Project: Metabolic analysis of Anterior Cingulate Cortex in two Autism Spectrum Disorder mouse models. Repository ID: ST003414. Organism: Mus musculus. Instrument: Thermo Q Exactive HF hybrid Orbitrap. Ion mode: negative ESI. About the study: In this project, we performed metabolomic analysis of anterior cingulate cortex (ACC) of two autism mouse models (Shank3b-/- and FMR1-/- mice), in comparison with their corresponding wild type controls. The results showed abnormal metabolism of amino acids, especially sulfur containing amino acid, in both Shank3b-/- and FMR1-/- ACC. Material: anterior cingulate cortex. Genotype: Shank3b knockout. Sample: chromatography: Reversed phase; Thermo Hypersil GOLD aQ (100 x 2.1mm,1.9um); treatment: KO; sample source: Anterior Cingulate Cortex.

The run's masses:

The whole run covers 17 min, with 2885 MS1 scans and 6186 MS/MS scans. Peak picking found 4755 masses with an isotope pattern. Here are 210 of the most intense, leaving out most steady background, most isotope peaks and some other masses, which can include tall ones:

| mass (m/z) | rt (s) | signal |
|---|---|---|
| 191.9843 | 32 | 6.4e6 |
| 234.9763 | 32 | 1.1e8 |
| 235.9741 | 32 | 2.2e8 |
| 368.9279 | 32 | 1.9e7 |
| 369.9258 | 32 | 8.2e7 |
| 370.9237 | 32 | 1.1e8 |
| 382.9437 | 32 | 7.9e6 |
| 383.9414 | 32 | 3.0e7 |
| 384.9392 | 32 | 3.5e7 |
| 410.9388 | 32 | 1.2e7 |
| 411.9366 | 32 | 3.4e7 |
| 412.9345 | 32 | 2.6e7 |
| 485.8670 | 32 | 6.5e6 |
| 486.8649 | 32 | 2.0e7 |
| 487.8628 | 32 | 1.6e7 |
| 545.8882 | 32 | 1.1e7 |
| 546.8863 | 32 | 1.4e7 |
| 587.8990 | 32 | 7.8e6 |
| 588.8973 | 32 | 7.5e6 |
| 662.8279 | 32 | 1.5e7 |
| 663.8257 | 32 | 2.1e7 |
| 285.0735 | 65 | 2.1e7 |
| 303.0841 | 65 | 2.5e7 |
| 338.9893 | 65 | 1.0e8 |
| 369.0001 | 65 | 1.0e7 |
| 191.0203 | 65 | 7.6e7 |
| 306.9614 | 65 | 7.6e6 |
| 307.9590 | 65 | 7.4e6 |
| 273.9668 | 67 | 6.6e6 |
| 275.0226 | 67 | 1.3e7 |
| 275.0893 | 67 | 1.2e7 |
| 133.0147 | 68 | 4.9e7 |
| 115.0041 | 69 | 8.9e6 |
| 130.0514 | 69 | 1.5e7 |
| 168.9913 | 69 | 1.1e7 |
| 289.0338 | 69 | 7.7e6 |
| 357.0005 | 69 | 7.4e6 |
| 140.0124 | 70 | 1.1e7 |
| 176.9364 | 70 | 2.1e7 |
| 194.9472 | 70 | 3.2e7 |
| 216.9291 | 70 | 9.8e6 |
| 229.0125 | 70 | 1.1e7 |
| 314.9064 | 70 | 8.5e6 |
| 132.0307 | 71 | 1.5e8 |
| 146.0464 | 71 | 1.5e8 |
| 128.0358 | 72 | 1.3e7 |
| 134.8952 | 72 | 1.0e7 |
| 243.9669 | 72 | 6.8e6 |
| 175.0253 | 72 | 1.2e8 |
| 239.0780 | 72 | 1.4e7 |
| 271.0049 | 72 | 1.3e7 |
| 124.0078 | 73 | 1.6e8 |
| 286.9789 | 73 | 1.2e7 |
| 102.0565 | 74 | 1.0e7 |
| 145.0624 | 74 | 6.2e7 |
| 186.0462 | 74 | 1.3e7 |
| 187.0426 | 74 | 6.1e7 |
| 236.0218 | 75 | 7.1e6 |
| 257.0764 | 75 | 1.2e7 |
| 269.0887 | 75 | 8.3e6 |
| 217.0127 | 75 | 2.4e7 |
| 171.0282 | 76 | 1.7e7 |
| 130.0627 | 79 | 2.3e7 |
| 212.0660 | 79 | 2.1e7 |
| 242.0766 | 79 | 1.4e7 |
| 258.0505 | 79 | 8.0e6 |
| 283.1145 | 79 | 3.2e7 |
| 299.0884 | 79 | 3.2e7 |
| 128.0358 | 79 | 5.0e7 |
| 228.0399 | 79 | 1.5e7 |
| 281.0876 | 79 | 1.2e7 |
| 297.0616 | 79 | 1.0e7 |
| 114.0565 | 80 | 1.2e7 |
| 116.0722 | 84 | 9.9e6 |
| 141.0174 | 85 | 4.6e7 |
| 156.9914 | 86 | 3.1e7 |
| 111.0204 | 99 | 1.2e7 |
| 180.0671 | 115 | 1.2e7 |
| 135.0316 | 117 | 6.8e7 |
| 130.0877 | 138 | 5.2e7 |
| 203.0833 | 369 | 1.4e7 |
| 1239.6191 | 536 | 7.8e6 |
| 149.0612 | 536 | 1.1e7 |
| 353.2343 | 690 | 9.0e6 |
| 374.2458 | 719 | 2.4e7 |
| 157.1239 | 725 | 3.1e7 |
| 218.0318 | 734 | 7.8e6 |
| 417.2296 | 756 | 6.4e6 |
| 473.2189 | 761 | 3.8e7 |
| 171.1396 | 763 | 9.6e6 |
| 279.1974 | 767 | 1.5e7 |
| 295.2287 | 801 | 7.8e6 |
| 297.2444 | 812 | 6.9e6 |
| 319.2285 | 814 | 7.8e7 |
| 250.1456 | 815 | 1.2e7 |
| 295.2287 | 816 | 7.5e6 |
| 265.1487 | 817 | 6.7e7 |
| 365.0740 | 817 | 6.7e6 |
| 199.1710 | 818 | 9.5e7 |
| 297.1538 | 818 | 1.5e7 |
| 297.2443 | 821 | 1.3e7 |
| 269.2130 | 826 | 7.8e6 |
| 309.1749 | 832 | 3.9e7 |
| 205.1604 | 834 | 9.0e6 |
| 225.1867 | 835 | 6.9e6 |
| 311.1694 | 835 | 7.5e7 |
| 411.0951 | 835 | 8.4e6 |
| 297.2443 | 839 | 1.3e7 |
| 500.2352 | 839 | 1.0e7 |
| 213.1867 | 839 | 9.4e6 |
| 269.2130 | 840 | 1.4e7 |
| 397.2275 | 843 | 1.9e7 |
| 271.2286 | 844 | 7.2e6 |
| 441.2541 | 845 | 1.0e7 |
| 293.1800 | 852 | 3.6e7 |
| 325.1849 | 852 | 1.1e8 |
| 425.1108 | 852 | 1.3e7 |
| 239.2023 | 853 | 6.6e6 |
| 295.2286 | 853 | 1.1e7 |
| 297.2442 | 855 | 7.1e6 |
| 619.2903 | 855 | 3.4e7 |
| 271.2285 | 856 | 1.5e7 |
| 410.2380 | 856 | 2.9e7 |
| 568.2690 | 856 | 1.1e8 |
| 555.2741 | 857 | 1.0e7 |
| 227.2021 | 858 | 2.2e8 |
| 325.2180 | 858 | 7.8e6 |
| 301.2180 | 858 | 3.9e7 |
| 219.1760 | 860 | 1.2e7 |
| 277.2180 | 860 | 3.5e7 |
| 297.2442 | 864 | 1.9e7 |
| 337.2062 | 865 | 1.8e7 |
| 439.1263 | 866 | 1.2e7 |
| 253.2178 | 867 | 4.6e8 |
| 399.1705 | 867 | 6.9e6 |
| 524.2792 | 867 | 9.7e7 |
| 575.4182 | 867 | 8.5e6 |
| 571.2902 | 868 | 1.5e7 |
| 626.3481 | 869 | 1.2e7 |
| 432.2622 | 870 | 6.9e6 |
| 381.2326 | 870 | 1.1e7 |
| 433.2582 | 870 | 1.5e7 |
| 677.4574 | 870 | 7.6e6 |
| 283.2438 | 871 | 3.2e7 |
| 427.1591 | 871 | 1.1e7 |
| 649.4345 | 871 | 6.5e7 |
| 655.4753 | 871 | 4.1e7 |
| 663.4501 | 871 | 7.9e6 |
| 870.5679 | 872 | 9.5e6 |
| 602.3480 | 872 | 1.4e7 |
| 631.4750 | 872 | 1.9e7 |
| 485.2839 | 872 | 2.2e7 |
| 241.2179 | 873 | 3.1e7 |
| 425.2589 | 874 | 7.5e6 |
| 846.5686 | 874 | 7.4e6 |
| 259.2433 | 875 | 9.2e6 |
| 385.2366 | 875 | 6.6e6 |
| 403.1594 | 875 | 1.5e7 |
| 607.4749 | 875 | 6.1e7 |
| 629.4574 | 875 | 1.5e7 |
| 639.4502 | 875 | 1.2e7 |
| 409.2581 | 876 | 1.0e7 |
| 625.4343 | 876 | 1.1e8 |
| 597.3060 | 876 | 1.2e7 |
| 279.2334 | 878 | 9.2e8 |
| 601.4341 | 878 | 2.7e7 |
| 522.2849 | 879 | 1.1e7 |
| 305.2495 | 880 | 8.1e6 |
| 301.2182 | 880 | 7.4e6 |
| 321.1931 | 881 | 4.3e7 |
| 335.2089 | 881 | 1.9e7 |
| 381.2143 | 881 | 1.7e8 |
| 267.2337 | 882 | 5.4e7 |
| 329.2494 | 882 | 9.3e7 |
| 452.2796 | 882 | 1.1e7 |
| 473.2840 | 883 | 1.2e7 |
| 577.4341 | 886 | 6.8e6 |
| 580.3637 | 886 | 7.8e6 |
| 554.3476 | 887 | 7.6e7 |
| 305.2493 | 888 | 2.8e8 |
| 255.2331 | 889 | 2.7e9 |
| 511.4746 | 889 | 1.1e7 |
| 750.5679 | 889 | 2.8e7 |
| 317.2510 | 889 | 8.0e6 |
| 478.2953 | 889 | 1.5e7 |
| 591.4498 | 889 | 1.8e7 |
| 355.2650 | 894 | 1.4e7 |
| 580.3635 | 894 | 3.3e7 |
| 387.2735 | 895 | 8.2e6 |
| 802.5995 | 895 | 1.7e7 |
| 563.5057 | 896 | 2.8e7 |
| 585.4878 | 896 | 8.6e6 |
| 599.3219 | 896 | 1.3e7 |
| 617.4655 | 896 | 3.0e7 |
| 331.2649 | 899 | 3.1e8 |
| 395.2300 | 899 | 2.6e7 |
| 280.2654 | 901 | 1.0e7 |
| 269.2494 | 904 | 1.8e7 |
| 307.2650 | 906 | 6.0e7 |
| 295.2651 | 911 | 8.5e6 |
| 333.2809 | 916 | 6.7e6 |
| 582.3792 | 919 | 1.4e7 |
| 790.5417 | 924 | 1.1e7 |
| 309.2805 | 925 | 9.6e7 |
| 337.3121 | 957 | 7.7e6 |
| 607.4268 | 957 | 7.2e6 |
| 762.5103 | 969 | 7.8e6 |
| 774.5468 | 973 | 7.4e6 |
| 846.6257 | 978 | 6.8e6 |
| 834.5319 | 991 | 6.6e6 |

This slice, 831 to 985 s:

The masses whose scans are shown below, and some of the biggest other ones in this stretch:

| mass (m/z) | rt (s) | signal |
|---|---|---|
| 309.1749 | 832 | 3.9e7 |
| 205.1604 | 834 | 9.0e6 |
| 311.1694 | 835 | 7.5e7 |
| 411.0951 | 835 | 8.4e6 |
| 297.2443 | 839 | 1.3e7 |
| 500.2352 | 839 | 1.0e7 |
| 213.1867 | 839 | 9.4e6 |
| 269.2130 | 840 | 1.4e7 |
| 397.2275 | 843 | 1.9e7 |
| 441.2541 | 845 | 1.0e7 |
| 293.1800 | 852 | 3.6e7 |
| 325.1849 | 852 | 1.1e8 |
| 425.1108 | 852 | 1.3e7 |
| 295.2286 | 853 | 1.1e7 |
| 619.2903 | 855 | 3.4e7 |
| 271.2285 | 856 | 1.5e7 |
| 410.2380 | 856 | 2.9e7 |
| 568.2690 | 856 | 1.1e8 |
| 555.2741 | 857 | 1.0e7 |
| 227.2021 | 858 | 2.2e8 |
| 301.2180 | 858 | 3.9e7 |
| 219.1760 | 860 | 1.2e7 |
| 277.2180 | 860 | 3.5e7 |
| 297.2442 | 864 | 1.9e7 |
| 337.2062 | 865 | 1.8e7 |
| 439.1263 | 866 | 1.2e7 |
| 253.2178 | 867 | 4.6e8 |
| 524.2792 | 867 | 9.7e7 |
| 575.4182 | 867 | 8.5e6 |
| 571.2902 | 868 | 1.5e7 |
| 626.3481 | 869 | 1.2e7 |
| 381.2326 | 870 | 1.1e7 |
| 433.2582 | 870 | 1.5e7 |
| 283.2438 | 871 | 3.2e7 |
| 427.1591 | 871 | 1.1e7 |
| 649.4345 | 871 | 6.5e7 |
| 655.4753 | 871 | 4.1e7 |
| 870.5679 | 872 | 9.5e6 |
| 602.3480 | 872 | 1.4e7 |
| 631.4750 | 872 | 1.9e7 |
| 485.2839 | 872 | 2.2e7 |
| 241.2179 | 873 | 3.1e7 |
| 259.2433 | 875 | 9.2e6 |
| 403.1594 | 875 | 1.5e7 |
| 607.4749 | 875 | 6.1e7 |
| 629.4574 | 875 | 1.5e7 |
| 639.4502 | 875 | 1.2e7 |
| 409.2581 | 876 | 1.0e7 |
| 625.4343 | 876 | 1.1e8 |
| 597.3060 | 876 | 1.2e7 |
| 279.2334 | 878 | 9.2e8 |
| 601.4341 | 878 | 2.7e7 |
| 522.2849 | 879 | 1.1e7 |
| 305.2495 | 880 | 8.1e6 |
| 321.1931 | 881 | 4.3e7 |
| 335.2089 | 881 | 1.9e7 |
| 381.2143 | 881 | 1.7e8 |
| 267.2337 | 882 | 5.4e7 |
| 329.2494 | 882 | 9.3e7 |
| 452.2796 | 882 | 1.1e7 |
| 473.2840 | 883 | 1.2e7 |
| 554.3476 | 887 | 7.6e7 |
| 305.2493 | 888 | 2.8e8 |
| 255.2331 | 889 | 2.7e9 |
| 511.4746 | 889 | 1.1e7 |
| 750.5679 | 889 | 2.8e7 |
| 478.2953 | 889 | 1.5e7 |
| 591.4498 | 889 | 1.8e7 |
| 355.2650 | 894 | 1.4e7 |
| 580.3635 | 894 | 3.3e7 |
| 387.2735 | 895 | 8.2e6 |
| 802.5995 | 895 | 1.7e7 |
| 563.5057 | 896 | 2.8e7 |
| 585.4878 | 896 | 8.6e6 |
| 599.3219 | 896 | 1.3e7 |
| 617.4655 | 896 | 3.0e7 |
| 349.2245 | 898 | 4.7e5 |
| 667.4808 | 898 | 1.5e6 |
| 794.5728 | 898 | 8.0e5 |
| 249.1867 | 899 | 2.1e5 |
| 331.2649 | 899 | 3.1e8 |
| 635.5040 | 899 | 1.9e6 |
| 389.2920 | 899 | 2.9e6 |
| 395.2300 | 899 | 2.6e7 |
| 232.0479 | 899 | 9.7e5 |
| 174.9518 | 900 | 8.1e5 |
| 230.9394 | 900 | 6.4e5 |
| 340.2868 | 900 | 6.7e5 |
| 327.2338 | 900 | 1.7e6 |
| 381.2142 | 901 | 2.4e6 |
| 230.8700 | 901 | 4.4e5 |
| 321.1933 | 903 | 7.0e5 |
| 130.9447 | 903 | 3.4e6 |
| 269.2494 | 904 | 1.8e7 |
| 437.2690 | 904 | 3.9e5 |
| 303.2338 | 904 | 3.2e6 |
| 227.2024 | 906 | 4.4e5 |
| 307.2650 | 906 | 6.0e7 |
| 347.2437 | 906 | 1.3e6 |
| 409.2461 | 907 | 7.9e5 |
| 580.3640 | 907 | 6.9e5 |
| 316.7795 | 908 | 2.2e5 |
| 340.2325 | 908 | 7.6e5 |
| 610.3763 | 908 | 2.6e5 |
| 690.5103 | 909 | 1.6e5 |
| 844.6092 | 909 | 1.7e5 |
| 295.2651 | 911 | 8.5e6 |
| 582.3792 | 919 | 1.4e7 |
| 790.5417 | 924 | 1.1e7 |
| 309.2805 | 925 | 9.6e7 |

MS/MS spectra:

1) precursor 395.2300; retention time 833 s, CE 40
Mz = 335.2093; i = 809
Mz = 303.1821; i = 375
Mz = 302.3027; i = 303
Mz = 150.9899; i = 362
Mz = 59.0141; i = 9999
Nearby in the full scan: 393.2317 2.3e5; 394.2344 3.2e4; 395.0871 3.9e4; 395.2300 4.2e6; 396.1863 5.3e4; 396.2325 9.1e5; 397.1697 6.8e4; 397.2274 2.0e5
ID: Precursor ion composition C18H35O9-; no structure assigned.
Fragment ions:
335.2093 C16H31O7-
59.0141 C2H3O2-

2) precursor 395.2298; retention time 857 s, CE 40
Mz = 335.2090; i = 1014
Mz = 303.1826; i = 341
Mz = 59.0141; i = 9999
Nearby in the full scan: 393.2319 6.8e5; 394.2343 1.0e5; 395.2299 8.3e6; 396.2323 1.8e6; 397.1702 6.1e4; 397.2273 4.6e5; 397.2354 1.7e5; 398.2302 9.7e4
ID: Formula only (level 4): ion C18H35O9-; adduct uncertain.
Fragment ions:
335.2090 C16H31O7-
59.0141 C2H3O2-

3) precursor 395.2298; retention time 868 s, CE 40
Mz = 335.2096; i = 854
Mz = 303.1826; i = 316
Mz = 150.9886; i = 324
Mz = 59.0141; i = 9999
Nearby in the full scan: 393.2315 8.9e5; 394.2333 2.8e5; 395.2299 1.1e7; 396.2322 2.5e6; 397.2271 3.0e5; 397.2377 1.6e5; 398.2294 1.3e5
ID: Level 4: C18H35O9-.
Fragment ions:
335.2096 C16H31O7-
59.0141 C2H3O2-

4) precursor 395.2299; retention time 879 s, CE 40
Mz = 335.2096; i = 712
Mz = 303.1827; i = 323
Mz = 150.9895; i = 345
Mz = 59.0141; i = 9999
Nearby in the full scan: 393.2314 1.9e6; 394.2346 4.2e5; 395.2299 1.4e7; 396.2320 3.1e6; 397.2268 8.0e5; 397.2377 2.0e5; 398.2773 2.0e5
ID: Formula only (level 4): ion C18H35O9-; adduct uncertain.
Fragment ions:
335.2096 C16H31O7-
59.0141 C2H3O2-

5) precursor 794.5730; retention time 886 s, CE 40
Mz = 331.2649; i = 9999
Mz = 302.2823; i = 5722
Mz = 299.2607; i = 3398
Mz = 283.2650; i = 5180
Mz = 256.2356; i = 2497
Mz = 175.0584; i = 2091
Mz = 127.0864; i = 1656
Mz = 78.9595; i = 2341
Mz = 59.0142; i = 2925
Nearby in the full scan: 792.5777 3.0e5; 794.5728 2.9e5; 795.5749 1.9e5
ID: Likely formula C45H82NO8P ([M-H]-, ion C45H81NO8P-). (p = 0.94). Class: Glycerophospholipids.
Fragment ions:
331.2649 C22H35O2-
299.2607 C18H35O3-
283.2650 C18H35O2-
78.9595 O3P-
59.0142 C2H3O2-

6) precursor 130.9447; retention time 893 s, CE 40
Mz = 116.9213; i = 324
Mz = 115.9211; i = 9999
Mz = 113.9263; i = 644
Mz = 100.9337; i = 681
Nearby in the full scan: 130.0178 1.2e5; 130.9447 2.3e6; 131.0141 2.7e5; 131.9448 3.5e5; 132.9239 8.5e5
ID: Reads as inorganic or metal-containing ion. (p = 0.80)

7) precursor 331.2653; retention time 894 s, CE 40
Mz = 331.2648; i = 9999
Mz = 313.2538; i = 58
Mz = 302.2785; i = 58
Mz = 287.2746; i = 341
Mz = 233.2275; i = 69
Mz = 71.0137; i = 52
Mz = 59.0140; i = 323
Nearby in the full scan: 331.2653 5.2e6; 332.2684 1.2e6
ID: Ion formula C22H35O2-; adduct and structure open. (p = 1.00). Class: Fatty Acyls.
Fragment ions:
331.2648 C22H35O2- precursor
313.2538 C22H33O-
287.2746 C21H35-
233.2275 C17H29-
71.0137 C3H3O2-
59.0140 C2H3O2-

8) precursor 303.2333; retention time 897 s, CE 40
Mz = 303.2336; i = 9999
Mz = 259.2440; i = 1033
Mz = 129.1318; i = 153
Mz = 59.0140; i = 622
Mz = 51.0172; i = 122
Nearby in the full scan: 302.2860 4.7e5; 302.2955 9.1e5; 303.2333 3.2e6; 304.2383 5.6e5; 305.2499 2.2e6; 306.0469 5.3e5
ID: Likely formula C20H32O2 ([M-H]-, ion C20H31O2-). (p = 0.87). Class: Fatty Acyls.
Fragment ions:
303.2336 C20H31O2- precursor
259.2440 C19H31-
59.0140 C2H3O2-

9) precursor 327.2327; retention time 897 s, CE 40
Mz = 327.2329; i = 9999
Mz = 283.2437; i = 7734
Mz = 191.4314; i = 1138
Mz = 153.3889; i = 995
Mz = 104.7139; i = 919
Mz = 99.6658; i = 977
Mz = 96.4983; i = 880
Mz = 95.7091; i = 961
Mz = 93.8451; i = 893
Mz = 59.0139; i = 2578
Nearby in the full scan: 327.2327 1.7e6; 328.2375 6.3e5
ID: Ion formula C22H31O2-; adduct and structure open. (p = 0.99).
Fragment ions:
327.2329 C22H31O2- precursor
283.2437 C21H31-
59.0139 C2H3O2-

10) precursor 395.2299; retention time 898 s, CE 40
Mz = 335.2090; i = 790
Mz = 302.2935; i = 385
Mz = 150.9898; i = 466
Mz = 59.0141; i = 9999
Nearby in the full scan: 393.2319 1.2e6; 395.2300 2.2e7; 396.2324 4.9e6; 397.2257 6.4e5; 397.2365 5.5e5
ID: Tentative formulas, best first: C18H35O9- 0.90. Assuming C18H35O9-: peaks explained: 335.2090 C16H31O7-, 59.0141 C2H3O2-. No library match.

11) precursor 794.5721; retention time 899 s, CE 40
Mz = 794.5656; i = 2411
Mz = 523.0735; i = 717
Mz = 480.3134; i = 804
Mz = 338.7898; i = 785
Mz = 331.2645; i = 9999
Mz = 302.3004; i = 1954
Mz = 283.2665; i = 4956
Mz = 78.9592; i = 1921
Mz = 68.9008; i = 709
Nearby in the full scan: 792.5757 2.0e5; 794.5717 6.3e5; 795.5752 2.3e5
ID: Tentatively the lipid PE 40:4 (C45H82NO8P, [M-H]-). (p = 0.51).
Fragment ions:
794.5656 C45H81NO8P- precursor
331.2645 C22H35O2-
78.9592 O3P-

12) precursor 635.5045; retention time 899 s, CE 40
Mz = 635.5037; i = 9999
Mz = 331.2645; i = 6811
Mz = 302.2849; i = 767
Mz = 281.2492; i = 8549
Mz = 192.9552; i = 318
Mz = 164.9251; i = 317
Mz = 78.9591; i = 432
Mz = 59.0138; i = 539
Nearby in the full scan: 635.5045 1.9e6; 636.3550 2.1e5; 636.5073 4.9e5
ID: Ion formula probably C40H68NaO4-. This ion alone may not settle the call. (p = 0.74).
Fragment ions:
635.5037 C40H68NaO4- precursor
331.2645 C22H35O2-
281.2492 C18H33O2-
59.0138 C2H3O2-

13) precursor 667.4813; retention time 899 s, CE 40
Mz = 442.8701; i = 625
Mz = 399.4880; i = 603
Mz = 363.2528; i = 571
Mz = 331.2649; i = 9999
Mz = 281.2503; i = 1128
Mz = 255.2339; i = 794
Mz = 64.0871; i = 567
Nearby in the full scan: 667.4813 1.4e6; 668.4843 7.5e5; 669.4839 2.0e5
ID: Ion formula probably C38H67O9-. A better scan would help confirm this. (p = 0.69).
Fragment ions:
331.2649 C22H35O2-
281.2503 C18H33O2-
255.2339 C16H31O2-

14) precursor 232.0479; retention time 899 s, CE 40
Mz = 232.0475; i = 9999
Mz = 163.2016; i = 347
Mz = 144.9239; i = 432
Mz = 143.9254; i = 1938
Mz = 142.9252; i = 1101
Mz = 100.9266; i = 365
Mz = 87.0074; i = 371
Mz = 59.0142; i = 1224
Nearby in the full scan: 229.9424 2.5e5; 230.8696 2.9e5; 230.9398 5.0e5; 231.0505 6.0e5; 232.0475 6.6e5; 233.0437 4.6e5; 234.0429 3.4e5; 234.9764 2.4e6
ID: Reads as inorganic or metal-containing ion. A better scan would help confirm this. (p = 0.78)

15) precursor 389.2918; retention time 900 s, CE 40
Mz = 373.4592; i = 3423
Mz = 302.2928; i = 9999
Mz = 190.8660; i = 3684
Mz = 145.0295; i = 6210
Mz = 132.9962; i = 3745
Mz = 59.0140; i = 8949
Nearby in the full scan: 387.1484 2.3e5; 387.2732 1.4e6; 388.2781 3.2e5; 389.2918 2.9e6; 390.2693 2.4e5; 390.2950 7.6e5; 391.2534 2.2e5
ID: Ion formula probably C21H41O6-. A better scan would help confirm this.

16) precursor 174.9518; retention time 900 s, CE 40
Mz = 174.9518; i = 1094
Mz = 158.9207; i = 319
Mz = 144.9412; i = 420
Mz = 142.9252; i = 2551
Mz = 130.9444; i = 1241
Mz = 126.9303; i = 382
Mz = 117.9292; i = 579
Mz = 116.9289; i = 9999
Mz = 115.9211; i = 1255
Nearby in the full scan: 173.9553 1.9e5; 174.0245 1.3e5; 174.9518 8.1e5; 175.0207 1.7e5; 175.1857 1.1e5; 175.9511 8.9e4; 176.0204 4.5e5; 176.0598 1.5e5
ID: Reads as inorganic or metal-containing ion. (p = 0.80)

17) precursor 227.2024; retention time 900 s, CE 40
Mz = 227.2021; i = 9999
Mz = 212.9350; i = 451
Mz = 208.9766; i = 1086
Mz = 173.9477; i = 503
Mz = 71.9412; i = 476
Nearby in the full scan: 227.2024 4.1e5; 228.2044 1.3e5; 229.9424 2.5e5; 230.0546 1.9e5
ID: Ion formula C14H27O2-; adduct and structure open.

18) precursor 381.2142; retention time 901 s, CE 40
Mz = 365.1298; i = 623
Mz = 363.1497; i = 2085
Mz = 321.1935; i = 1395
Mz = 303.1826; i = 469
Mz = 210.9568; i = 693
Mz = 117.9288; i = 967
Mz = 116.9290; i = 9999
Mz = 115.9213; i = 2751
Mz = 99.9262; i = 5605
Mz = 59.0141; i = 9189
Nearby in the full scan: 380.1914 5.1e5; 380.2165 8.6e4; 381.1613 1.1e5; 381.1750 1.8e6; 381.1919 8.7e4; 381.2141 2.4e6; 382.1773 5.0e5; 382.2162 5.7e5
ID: Ion formula probably C17H33O9-. A better scan would help confirm this. Some main peaks are unassigned, so the spectrum may be mixed.

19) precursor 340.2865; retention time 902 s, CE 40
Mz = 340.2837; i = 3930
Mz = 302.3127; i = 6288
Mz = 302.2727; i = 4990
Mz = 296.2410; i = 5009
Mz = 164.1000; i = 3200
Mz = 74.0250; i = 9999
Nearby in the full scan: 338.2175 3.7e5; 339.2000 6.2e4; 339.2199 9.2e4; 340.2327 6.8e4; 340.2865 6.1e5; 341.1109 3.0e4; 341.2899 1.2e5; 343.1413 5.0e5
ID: [M-H]- of C20H39NO3; a weak lead is N-octadecanoyl-glycine, CCCCCCCCCCCCCCCCCC(=O)NCC(=O)O or something close to it.

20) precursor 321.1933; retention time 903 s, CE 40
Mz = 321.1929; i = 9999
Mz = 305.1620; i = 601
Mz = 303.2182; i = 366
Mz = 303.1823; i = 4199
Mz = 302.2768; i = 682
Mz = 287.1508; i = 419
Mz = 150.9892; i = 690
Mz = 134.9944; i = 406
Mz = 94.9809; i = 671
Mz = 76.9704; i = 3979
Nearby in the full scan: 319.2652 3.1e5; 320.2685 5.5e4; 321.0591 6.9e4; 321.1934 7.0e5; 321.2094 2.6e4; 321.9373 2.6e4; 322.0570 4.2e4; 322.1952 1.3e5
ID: Mass differences fit H2O to 303.1823. Tentative formulas, best first: C16H33O2S2- 0.10. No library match.

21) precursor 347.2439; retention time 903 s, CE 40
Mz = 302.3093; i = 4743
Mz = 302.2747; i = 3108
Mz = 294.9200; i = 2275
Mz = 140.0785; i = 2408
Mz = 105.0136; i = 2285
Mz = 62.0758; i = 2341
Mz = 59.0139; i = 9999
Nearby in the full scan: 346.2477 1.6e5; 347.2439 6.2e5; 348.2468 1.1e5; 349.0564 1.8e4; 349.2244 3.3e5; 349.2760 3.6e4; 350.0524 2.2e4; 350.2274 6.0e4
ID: Ion formula probably C18H35O6-. A better scan would help confirm this. Some main peaks are unassigned, so the spectrum may be mixed.

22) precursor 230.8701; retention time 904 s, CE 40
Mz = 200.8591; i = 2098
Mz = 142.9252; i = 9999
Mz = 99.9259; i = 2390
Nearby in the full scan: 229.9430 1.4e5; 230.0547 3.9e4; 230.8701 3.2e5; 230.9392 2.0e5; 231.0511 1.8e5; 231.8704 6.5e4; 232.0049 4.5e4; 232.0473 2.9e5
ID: Reads as inorganic or metal-containing ion. (p = 0.80) The spectrum may be mixed.

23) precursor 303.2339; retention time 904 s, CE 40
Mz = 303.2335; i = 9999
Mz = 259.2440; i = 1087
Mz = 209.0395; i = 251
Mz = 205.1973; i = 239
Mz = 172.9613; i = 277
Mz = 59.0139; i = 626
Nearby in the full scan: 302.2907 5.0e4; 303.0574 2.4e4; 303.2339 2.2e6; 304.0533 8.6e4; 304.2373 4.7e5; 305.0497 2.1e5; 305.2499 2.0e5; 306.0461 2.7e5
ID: Ion formula C20H31O2-; adduct and structure open. (p = 1.00). Class: Fatty Acyls. May be an in-source fragment.
Fragment ions:
303.2335 C20H31O2- precursor
259.2440 C19H31-
205.1973 C15H25-
59.0139 C2H3O2-

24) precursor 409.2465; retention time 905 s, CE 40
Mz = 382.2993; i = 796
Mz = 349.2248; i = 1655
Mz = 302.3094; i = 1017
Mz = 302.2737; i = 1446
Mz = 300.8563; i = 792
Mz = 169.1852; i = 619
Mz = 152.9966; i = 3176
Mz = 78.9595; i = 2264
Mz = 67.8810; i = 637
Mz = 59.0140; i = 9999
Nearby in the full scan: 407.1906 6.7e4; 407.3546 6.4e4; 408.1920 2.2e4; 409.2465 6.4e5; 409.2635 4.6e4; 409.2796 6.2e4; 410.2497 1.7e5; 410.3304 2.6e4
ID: Mass differences fit C2H4O2 to 349.2248. No formula scored well. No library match.

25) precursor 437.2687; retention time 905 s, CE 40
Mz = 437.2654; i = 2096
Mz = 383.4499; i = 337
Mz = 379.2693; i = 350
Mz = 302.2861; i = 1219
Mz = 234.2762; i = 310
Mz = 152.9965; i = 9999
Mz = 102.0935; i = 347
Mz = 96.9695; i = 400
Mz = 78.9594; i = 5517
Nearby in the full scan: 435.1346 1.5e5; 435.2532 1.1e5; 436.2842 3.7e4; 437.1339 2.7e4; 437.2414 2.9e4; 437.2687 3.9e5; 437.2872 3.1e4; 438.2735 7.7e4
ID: Ion formula C21H42O7P-; adduct and structure open. (p = 1.00). Class: Glycerophospholipids.
Fragment ions:
437.2654 C21H42O7P- precursor
152.9965 C3H6O5P-
78.9594 O3P-

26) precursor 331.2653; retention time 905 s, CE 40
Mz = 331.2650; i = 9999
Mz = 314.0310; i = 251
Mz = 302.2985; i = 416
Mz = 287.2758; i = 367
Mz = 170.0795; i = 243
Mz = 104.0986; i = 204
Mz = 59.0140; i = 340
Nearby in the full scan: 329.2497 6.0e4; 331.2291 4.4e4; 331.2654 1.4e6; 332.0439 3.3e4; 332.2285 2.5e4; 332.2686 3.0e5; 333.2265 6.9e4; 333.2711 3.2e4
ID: Ion formula probably C22H35O2-.

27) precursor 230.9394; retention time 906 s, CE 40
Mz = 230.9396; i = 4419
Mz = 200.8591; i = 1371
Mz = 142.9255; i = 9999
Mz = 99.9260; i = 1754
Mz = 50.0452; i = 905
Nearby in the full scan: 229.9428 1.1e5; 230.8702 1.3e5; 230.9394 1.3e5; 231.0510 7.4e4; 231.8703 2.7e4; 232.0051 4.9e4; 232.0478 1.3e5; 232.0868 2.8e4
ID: Reads as inorganic or metal-containing ion. (p = 0.80) The spectrum may be mixed.

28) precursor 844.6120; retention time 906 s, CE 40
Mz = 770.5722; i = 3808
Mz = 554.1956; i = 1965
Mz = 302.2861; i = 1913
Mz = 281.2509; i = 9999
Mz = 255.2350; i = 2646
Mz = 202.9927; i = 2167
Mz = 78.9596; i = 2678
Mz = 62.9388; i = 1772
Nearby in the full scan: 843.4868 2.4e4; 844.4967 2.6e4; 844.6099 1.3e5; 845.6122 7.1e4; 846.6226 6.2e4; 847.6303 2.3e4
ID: PC 18:1_18:1, C44H84NO8P, [M+CH3COO]-; phosphatidylcholine by its class-specific fragments. Double-bond positions are not determined.
Fragment ions:
770.5722 C43H81NO8P-
302.2861 C21H36N-
78.9596 O3P-

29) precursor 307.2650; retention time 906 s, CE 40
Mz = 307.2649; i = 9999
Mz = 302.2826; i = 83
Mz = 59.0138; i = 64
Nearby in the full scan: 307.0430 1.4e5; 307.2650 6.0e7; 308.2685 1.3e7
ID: Ion formula probably C20H35O2-. This ion alone may not settle the call.

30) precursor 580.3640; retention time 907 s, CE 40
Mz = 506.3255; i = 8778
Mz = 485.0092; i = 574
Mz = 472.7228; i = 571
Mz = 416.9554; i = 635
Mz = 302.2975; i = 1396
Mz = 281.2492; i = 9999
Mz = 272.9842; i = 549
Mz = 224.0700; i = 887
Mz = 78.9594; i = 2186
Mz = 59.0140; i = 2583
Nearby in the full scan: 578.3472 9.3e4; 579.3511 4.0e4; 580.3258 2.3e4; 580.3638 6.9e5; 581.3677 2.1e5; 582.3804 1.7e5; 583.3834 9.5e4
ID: Ion formula C28H55NO9P-; adduct and structure open. (p = 1.00). Class: Glycerophospholipids.
Fragment ions:
506.3255 C25H49NO7P-
281.2492 C18H33O2-
224.0700 C7H15NO5P-
78.9594 O3P-
59.0140 C2H3O2-

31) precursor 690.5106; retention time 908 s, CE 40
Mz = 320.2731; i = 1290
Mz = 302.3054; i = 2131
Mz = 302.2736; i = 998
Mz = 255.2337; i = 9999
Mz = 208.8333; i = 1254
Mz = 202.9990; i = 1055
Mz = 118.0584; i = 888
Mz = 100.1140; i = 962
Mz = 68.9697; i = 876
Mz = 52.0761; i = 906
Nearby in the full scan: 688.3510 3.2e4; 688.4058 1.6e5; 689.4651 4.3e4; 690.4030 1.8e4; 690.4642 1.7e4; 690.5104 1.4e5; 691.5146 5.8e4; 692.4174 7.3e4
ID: Tentatively the lipid PE 32:0 (C37H74NO8P, [M-H]-). (p = 0.56).
Fragment ions:
255.2337 C16H31O2-
100.1140 C6H14N-

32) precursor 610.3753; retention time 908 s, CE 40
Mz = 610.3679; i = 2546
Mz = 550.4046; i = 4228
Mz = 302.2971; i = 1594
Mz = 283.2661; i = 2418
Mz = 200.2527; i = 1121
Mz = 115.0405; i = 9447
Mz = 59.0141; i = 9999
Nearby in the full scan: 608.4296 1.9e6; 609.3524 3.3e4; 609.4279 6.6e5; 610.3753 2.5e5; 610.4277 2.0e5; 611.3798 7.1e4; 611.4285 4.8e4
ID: No formula scored well. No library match.

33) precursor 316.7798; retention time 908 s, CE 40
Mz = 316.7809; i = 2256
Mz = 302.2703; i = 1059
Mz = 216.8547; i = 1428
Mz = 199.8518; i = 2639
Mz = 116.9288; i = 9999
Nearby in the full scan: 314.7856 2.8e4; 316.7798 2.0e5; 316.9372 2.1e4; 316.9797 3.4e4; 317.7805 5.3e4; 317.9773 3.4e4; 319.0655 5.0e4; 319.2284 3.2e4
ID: Reads as inorganic or metal-containing ion. (p = 0.80)

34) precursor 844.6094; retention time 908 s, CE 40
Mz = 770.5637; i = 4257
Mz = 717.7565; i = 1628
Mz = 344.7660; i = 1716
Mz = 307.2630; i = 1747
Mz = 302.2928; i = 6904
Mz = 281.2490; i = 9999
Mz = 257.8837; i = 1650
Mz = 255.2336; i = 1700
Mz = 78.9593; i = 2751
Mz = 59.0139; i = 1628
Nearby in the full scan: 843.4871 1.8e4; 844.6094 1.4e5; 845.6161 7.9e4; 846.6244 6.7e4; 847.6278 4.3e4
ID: Lipid PS 40:1 (C46H88NO10P, [M-H]-); chains and positions are not fixed.

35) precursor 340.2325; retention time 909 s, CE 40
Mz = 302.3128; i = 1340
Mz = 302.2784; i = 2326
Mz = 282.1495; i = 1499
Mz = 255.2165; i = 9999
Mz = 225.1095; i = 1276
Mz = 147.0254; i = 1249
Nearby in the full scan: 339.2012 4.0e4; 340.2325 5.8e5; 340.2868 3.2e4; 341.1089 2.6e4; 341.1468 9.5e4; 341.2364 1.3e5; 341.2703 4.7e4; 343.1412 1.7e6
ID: Tentative formulas, best first: C19H34NO2S- 0.52. If right, neutral C19H35NO2S, [M-H]-. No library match.

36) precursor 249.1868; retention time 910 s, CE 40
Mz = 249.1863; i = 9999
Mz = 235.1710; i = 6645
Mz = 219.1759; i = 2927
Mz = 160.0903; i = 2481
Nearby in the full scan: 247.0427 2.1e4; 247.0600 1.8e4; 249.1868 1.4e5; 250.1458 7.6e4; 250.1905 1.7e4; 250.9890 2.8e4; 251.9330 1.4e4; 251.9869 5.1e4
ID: Likely formula C16H26O2 ([M-H]-, ion C16H25O2-). (p = 0.99). Class: Benzene and substituted derivatives.
Possible structures for C16H26O2 [M-H]- (probability):
2,6-ditert-butyl-4-(methoxymethyl)phenol, COCc1cc(C(C)(C)C)c(O)c(C(C)(C)C)c1 0.28
4-(methoxymethyl)-2,6-bis(2-methylpropyl)phenol, COCc1cc(CC(C)C)c(O)c(CC(C)C)c1 0.06
Cc1cc(C(C)(C)CC(C)(C)C)cc(CO)c1O 0.06
2,6-di(butan-2-yl)-4-(methoxymethyl)phenol, CCC(C)c1cc(COC)cc(C(C)CC)c1O 0.04
none of these 0.56
Fragment ions:
249.1863 C16H25O2- precursor
235.1710 C15H23O2-
219.1759 C15H23O-
160.0903 C11H12O-•

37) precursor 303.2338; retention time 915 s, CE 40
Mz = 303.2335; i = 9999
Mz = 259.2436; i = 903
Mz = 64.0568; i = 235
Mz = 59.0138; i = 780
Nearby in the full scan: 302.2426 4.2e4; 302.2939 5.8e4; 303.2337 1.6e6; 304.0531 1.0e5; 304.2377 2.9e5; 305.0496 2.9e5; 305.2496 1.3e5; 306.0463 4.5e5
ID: Ion formula C20H31O2-; adduct and structure open. (p = 0.98). Class: Fatty Acyls. May be an in-source fragment.
Fragment ions:
303.2335 C20H31O2- precursor
259.2436 C19H31-
59.0138 C2H3O2-

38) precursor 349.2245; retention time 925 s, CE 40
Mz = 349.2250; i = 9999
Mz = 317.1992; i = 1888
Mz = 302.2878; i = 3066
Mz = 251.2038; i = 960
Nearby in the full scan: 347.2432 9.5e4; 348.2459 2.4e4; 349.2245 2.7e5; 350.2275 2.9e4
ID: Ion formula probably C17H33O7-. A better scan would help confirm this.

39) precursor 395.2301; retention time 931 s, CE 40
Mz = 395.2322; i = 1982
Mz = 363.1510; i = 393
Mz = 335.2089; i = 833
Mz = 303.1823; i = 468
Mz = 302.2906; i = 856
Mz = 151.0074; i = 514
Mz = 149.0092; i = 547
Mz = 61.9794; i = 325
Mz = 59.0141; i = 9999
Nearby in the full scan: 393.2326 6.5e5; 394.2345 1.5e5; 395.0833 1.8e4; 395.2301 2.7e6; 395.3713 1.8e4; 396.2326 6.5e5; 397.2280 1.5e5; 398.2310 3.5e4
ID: Ion formula probably C18H35O9-. This ion alone may not settle the call. (p = 0.73).
Fragment ions:
395.2322 C18H35O9- precursor
335.2089 C16H31O7-
303.1823 C15H27O6-
149.0092 C4H5O6-
59.0141 C2H3O2-

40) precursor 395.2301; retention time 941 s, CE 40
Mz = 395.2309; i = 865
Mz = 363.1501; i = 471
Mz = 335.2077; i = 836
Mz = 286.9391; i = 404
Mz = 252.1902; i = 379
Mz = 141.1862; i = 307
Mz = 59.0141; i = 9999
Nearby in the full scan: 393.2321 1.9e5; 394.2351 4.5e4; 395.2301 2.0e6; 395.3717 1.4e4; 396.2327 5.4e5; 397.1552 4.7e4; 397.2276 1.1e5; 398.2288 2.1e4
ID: Tentative formulas, best first: C18H35O9- 0.79. Assuming C18H35O9-: assigned ions: 335.2077 C16H31O7-, 59.0141 C2H3O2-. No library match.

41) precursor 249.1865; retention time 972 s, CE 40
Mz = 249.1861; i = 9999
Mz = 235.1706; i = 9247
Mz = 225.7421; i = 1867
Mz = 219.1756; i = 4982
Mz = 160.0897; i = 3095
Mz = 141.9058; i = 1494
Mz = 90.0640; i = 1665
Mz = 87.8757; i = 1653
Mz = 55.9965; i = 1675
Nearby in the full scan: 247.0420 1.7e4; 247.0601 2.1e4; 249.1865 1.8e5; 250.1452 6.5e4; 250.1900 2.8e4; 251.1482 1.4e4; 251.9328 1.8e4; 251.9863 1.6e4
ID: Likely formula C16H26O2 ([M-H]-, ion C16H25O2-). (p = 0.95). Class: Benzene and substituted derivatives.
Possible structures for C16H26O2 [M-H]- (probability):
2,6-ditert-butyl-4-(methoxymethyl)phenol, COCc1cc(C(C)(C)C)c(O)c(C(C)(C)C)c1 0.27
4-(methoxymethyl)-2,6-bis(2-methylpropyl)phenol, COCc1cc(CC(C)C)c(O)c(CC(C)C)c1 0.06
Cc1cc(C(C)(C)CC(C)(C)C)cc(CO)c1O 0.06
2,6-di(butan-2-yl)-4-(methoxymethyl)phenol, CCC(C)c1cc(COC)cc(C(C)CC)c1O 0.04
none of these 0.57
Fragment ions:
249.1861 C16H25O2- precursor
235.1706 C15H23O2-
219.1756 C15H23O-
160.0897 C11H12O-•

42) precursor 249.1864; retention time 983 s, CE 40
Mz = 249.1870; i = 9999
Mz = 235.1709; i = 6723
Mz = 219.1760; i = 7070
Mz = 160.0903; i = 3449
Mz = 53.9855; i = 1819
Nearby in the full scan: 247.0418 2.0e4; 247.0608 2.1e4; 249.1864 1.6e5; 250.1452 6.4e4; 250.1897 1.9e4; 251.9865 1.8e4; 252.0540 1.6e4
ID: Likely formula C16H26O2 ([M-H]-, ion C16H25O2-). (p = 0.99). Class: Benzene and substituted derivatives.
Possible structures for C16H26O2 [M-H]- (probability):
2,6-ditert-butyl-4-(methoxymethyl)phenol, COCc1cc(C(C)(C)C)c(O)c(C(C)(C)C)c1 0.28
4-(methoxymethyl)-2,6-bis(2-methylpropyl)phenol, COCc1cc(CC(C)C)c(O)c(CC(C)C)c1 0.06
Cc1cc(C(C)(C)CC(C)(C)C)cc(CO)c1O 0.06
2,6-di(butan-2-yl)-4-(methoxymethyl)phenol, CCC(C)c1cc(COC)cc(C(C)CC)c1O 0.04
none of these 0.56
Fragment ions:
249.1870 C16H25O2- precursor
235.1709 C15H23O2-
219.1760 C15H23O-
160.0903 C11H12O-•

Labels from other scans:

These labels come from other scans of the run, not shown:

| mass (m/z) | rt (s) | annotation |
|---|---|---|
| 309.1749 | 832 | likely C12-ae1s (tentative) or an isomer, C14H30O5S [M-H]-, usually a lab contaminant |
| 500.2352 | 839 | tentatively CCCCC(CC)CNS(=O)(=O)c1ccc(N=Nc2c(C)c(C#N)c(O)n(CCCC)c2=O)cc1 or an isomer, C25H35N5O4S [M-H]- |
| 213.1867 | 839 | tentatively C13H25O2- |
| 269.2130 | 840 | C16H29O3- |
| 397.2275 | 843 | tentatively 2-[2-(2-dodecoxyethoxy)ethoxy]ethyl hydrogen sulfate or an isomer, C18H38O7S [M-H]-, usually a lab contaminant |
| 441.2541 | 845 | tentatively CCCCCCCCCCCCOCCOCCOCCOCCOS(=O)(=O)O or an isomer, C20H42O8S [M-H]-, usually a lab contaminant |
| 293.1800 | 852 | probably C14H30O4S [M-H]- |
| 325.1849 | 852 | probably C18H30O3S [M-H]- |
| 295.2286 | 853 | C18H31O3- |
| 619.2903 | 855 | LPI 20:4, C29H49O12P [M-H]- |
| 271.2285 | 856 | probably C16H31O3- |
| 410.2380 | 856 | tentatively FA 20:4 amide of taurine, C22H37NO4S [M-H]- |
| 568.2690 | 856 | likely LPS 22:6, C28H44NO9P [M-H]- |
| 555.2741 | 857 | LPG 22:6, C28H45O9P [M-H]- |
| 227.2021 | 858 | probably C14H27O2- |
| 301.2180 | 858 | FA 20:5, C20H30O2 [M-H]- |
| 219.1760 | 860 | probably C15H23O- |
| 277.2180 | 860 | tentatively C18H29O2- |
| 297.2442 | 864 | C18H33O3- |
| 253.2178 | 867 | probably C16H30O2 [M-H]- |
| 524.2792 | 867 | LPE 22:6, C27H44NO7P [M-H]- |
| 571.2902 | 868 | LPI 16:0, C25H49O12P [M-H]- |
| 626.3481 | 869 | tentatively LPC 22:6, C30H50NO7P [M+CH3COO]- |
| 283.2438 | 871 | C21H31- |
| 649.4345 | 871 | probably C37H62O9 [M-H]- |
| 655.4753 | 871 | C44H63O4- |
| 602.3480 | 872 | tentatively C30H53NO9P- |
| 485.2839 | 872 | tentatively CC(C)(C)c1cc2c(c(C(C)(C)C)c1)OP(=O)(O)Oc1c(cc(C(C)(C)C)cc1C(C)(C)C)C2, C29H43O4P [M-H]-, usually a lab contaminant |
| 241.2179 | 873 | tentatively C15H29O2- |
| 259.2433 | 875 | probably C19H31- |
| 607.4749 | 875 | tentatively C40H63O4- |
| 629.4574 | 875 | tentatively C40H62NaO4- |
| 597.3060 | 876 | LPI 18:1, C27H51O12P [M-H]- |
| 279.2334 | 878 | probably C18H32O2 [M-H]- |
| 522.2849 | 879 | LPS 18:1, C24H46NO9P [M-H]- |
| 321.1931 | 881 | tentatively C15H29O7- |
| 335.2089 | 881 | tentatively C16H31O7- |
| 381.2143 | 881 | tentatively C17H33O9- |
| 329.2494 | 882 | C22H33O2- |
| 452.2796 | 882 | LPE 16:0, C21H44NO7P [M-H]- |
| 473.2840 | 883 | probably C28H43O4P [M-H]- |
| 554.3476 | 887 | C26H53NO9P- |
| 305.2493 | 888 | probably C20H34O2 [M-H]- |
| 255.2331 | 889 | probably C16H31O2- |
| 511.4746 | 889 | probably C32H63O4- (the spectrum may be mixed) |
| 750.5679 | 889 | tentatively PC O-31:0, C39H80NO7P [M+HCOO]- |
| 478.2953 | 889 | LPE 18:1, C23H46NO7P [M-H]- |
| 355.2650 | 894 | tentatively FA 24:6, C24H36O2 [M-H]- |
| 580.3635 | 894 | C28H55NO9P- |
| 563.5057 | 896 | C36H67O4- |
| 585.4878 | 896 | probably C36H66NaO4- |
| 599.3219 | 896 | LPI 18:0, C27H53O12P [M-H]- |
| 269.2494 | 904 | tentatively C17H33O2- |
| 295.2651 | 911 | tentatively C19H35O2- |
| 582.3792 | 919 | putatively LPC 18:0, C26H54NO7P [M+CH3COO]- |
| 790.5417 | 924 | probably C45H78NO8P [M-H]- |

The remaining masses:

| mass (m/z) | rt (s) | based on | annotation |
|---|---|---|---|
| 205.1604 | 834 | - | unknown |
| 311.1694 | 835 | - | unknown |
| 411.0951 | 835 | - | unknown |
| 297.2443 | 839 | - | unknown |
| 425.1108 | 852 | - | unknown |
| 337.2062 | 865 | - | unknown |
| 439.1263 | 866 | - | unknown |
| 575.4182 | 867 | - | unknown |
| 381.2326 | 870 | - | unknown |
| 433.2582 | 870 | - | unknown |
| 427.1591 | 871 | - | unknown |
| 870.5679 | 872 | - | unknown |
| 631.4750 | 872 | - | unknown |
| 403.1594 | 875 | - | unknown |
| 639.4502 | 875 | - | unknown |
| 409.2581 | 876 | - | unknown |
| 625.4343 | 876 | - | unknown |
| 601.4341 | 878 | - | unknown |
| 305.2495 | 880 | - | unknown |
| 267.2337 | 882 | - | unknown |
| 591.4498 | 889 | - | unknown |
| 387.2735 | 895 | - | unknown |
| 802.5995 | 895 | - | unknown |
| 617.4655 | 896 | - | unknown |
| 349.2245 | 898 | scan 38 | tentatively C17H33O7- |
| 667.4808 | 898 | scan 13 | tentatively C38H67O9- |
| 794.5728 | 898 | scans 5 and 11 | tentatively PE 40:4, C45H82NO8P [M-H]- |
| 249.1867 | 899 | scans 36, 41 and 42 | probably C16H26O2 [M-H]- |
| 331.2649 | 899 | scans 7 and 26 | C22H35O2- |
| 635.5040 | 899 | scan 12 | tentatively C40H68NaO4- |
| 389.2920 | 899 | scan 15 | tentatively C21H41O6- |
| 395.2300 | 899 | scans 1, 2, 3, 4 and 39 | C18H35O9- |
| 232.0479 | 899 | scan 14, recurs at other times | probably an inorganic or metal-containing ion (perhaps background, or a peak's tail) |
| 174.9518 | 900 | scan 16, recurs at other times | probably an inorganic or metal-containing ion (perhaps background, or a peak's tail) |
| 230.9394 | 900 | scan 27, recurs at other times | probably an inorganic or metal-containing ion (perhaps background, or a peak's tail) |
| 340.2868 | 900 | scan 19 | tentatively N-octadecanoyl-glycine or an isomer, C20H39NO3 [M-H]- |
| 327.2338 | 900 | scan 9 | C22H31O2- |
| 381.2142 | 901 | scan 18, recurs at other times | tentatively C17H33O9- (the spectrum may be mixed) (perhaps background, or a peak's tail) |
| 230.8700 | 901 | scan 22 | probably an inorganic or metal-containing ion |
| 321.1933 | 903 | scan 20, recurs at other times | unknown (perhaps background, or a peak's tail) |
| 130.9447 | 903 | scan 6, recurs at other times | probably an inorganic or metal-containing ion (perhaps background, or a peak's tail) |
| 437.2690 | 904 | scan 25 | C21H42O7P- |
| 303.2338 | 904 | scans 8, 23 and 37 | probably C20H32O2 [M-H]- |
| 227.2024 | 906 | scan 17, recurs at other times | probably C14H27O2- (perhaps background, or a peak's tail) |
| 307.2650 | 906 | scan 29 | tentatively C20H35O2- |
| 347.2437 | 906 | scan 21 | tentatively C18H35O6- (the spectrum may be mixed) |
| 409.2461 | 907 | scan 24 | unknown |
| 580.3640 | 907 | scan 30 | C28H55NO9P- |
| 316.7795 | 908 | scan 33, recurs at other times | probably an inorganic or metal-containing ion (perhaps background, or a peak's tail) |
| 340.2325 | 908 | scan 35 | unknown |
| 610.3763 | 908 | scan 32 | unknown |
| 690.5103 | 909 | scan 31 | tentatively PE 32:0, C37H74NO8P [M-H]- |
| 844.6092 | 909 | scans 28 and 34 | PC 18:1_18:1, C44H84NO8P [M+CH3COO]- |
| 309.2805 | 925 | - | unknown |